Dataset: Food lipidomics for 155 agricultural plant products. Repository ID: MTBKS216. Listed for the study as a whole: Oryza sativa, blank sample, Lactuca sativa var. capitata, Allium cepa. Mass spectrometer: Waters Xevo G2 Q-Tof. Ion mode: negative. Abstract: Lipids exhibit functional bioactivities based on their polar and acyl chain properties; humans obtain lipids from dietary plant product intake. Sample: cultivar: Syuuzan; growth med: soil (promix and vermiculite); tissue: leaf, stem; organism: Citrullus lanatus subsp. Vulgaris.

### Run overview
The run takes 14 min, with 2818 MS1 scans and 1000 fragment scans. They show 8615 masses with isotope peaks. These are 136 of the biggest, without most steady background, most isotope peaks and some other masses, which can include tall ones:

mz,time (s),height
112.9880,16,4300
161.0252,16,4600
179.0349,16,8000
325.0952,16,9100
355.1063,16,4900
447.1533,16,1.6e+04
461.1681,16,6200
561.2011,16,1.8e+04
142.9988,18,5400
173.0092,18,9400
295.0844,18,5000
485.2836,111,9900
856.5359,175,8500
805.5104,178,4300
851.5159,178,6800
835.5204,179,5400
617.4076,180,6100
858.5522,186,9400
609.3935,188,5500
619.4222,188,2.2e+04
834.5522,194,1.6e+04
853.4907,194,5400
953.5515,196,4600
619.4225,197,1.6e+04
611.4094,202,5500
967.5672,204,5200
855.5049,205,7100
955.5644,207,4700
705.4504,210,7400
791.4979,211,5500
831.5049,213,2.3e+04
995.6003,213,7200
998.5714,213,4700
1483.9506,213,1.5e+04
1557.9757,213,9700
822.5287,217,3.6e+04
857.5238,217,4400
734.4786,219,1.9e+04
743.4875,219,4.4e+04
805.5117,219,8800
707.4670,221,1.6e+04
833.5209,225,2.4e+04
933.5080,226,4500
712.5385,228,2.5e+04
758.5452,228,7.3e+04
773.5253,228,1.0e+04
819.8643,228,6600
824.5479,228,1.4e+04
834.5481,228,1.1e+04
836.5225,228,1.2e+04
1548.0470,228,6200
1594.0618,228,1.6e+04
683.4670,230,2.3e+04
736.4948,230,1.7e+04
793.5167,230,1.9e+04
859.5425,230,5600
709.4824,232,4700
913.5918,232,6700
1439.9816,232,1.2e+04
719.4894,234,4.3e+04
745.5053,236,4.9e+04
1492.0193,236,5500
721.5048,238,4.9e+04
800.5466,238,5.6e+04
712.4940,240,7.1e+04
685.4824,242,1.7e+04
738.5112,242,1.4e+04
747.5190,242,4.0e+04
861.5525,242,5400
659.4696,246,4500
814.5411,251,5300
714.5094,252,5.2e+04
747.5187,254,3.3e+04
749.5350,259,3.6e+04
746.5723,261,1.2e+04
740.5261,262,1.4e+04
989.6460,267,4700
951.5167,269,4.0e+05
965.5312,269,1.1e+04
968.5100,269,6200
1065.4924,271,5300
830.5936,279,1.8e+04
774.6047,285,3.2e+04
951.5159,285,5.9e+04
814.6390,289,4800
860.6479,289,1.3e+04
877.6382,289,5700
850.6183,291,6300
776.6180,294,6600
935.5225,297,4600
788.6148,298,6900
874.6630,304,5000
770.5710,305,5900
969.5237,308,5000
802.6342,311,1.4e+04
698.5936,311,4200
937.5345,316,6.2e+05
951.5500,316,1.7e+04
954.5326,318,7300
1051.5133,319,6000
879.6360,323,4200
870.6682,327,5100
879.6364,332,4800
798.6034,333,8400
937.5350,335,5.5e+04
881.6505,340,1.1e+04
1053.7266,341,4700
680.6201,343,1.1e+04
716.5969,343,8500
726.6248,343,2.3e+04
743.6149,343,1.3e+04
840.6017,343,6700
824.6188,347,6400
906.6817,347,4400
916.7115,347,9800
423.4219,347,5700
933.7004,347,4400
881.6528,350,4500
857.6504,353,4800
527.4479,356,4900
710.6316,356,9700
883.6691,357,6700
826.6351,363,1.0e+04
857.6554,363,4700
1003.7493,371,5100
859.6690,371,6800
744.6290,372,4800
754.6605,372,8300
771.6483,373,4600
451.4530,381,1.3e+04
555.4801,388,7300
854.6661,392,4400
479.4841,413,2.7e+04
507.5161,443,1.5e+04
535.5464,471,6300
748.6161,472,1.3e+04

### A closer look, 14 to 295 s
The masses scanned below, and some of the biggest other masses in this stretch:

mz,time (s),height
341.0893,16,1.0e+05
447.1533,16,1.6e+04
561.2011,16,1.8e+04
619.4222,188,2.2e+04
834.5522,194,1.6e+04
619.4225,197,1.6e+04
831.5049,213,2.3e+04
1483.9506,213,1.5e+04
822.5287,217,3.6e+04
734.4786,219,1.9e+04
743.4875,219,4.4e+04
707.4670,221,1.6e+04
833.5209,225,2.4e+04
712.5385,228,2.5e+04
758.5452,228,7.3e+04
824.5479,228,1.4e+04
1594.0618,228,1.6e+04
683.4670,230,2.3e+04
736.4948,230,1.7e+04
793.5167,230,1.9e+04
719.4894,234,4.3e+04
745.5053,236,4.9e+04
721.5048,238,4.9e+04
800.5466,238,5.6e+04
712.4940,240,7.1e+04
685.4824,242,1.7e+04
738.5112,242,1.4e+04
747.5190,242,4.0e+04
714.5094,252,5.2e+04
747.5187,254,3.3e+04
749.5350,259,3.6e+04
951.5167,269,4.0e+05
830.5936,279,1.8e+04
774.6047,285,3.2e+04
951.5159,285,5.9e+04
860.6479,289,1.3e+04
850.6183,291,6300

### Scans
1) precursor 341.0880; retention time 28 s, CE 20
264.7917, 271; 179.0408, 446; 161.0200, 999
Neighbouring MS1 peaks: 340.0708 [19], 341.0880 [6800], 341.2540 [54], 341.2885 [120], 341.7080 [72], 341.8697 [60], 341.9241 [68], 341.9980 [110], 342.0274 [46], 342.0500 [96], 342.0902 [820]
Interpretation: Tentative composition C15H17O9-. This scan alone may not settle the call. Some main peaks are unassigned, so the spectrum may be mixed.

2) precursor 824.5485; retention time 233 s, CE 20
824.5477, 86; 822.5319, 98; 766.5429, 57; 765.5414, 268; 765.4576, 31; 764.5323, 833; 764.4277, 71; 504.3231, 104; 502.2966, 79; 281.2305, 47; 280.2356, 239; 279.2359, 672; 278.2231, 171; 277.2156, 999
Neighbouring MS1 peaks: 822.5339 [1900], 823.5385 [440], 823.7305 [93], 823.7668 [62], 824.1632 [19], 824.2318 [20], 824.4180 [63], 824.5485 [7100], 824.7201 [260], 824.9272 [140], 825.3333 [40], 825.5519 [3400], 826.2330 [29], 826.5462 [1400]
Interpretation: Tentative composition C45H79NO10P-. This scan alone may not settle the call.

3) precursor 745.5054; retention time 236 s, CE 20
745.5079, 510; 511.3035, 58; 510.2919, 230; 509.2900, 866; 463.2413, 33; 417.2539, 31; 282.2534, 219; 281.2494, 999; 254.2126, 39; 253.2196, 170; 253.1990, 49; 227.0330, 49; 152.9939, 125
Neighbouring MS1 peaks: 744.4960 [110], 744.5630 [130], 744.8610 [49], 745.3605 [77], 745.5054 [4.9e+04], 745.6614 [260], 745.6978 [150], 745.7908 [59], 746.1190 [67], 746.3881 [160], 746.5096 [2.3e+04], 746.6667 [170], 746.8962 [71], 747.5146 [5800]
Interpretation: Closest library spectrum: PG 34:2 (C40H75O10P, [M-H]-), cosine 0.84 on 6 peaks; too weak to name it.

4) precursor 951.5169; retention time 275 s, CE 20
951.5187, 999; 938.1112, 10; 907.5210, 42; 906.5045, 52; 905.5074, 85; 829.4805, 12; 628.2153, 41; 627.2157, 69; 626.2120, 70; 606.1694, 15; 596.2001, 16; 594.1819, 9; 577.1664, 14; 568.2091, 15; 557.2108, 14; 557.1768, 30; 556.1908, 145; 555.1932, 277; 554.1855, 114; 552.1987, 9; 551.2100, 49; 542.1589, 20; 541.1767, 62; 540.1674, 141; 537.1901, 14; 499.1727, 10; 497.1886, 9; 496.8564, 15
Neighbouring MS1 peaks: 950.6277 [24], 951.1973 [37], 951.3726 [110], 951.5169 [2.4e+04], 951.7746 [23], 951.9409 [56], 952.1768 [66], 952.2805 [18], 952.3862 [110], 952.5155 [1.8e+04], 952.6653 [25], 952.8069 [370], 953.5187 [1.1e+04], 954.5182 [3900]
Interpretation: Mass differences fit CO2 to 907.5210, CH2O2 to 905.5074.

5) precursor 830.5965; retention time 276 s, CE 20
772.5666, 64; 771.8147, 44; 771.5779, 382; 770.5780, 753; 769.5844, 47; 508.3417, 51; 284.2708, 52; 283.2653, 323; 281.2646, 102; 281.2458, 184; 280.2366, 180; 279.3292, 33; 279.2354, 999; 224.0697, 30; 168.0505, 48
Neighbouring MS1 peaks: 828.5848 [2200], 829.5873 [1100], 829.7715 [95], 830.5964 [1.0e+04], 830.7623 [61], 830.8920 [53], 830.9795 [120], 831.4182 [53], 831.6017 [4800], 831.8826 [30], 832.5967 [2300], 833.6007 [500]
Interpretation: Composition C45H85NO10P-; not identified further.

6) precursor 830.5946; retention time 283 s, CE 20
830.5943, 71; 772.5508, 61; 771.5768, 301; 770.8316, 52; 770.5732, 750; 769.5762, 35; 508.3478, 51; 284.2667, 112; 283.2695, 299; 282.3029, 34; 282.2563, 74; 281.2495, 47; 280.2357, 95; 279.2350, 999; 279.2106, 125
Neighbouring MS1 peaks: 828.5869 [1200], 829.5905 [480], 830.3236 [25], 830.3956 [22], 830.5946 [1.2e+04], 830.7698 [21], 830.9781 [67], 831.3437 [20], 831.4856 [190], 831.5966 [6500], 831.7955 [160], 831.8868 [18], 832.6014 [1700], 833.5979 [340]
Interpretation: Composition C45H85NO10P-; not identified further.

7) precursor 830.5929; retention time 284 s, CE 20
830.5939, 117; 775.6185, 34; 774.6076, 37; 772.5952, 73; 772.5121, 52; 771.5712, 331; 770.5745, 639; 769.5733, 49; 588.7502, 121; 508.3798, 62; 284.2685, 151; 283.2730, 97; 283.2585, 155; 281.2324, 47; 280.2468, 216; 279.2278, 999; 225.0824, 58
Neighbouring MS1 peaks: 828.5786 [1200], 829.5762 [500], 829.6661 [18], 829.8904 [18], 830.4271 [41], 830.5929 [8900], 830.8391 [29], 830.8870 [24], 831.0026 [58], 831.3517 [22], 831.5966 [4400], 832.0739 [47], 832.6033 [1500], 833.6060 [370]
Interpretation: Composition C45H85NO10P-; not identified further. This scan alone may not settle the call. Some main peaks are unassigned, so the spectrum may be mixed.

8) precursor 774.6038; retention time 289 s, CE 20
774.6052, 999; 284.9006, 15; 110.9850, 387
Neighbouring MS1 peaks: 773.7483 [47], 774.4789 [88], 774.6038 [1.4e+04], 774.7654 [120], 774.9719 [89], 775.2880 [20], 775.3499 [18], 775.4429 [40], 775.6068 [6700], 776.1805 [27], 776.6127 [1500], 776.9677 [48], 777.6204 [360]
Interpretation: Tentative composition C43H85NO8P-.
Peak assignments: 110.9850 = CH4O4P-; 774.6052 = precursor

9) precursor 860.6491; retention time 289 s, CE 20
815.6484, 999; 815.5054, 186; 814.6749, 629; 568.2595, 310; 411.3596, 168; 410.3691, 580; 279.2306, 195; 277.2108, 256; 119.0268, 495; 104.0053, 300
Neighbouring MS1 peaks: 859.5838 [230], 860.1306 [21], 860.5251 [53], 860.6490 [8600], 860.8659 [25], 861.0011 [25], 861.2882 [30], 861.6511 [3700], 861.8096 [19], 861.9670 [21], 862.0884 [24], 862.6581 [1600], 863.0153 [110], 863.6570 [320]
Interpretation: Tentative composition C47H90NO12-. Some main peaks are unassigned, so the spectrum may be mixed.

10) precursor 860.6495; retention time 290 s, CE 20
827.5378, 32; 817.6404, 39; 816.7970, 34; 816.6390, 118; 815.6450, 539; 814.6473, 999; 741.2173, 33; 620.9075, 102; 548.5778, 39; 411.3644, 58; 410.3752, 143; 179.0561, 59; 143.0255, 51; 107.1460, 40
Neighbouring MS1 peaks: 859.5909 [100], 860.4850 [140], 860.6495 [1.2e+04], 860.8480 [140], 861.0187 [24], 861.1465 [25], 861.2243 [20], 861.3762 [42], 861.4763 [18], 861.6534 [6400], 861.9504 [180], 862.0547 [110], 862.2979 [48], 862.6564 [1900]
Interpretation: Composition C47H90NO12-; not identified further. This scan alone may not settle the call.

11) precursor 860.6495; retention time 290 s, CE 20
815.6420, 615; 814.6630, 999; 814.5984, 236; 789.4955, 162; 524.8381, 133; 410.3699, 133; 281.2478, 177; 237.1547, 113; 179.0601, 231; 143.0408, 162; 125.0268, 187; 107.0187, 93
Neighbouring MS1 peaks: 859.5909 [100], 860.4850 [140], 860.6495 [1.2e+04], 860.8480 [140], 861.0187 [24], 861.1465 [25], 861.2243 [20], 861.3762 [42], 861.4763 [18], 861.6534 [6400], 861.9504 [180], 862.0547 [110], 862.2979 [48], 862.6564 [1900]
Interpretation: Composition C47H90NO12-; not identified further. This scan alone may not settle the call.

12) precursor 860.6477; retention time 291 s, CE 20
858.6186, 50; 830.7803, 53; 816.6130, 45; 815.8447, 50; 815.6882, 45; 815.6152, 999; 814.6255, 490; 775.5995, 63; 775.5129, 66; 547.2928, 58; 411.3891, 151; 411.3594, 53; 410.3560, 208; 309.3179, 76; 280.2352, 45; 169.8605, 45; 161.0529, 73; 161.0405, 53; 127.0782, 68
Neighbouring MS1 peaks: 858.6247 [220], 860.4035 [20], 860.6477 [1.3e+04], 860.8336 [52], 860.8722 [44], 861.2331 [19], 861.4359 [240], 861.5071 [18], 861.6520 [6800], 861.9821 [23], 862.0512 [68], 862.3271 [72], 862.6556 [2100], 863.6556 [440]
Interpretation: Composition C47H90NO12-; not identified further. This scan alone may not settle the call.
Peak assignments: 309.3179 = C21H41O-; 410.3560 = C29H46O-•; 411.3891 = C29H49N-•; 815.6152 = C45H85NO11-•

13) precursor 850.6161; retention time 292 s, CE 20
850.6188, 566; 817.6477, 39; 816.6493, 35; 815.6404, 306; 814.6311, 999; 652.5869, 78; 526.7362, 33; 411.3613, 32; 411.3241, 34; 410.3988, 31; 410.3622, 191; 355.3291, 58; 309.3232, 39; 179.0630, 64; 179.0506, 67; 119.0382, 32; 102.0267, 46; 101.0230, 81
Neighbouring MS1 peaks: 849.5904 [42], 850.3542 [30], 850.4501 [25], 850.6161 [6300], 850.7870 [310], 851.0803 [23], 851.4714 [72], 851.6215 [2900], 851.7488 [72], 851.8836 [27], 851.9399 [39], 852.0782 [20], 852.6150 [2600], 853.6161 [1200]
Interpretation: Appears at about the same time as scan 9, and the two masses fit one molecule, C46H89NO10, as [M+HCOO]- there and [M+Cl]- here. So this ion is probably C46H89ClNO10-.

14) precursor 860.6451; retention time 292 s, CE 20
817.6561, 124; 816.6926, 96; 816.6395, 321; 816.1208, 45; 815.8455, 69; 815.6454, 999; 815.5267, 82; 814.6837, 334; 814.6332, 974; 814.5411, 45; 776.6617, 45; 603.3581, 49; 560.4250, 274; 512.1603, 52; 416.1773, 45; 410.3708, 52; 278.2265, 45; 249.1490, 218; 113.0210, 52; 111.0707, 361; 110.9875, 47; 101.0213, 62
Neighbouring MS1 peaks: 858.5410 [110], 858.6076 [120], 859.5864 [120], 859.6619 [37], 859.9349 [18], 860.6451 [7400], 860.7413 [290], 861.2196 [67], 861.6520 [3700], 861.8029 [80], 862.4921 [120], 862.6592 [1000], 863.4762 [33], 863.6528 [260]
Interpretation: Composition C47H90NO12-; not identified further. This scan alone may not settle the call.

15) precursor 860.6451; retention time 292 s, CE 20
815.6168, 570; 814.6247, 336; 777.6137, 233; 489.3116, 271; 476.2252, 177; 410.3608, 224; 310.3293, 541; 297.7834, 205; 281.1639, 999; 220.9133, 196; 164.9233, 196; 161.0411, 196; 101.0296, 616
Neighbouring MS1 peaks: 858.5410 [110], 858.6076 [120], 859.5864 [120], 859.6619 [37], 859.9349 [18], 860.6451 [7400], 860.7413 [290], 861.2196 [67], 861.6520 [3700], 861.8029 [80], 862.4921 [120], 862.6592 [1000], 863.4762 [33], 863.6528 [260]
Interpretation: Composition C47H90NO12-; not identified further. This scan alone may not settle the call.

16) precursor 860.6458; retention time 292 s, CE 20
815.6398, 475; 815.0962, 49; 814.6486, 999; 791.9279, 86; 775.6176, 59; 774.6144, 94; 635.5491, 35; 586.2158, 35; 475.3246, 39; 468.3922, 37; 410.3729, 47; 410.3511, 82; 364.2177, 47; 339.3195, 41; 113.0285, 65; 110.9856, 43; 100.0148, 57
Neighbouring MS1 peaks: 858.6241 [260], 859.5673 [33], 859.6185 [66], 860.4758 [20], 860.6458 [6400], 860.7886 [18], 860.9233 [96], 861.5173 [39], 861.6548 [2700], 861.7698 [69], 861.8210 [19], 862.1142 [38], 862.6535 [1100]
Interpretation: Composition C47H90NO12-; not identified further. This scan alone may not settle the call.

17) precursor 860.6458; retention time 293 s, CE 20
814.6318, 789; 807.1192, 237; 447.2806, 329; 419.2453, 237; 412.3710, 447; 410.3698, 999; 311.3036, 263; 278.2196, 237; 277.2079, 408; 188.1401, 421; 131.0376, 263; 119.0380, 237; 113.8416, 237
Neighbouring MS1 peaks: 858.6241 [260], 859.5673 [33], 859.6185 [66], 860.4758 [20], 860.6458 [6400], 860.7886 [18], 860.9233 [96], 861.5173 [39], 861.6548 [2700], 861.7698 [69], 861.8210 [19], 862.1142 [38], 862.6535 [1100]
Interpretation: Composition C47H90NO12-; not identified further. This scan alone may not settle the call.

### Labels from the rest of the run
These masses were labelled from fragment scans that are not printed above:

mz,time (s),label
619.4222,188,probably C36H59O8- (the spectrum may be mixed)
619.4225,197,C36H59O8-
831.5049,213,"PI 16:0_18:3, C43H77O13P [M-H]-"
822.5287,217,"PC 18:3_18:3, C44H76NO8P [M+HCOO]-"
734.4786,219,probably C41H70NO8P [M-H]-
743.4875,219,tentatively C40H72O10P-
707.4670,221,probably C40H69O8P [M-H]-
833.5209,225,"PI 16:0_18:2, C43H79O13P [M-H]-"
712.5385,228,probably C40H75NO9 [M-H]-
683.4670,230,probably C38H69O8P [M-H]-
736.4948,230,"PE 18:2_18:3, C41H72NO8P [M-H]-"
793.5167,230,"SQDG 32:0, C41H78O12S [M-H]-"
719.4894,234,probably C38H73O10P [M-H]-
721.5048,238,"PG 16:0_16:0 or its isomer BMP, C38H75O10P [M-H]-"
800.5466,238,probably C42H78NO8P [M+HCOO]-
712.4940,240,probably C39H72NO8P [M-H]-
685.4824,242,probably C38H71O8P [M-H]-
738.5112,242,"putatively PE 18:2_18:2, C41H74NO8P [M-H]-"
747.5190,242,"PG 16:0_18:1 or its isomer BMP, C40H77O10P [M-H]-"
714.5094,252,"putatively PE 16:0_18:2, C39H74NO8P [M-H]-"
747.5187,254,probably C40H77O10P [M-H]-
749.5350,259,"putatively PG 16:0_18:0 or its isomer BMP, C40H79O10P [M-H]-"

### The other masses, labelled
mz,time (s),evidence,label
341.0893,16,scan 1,tentatively C15H17O9- (the spectrum may be mixed)
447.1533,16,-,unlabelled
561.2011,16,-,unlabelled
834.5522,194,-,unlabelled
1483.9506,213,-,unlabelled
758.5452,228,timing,probably [M+HCOO]- of the molecule that gives 712.5385 (C40H75NO9)
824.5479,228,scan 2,tentatively C45H79NO10P-
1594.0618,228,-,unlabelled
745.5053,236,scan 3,unlabelled
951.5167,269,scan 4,unlabelled
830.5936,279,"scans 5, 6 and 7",probably C45H85NO10P-
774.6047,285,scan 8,tentatively C43H85NO8P-
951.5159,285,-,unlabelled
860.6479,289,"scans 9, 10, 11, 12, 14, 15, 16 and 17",tentatively C47H90NO12- (the spectrum may be mixed)
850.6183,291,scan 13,tentatively C46H89ClNO10- (the spectrum may be mixed)

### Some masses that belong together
- At 228 s, 2 masses probably come from one molecule, C40H75NO9: 712.5385 [M-H]- and 758.5452 [M+HCOO]-.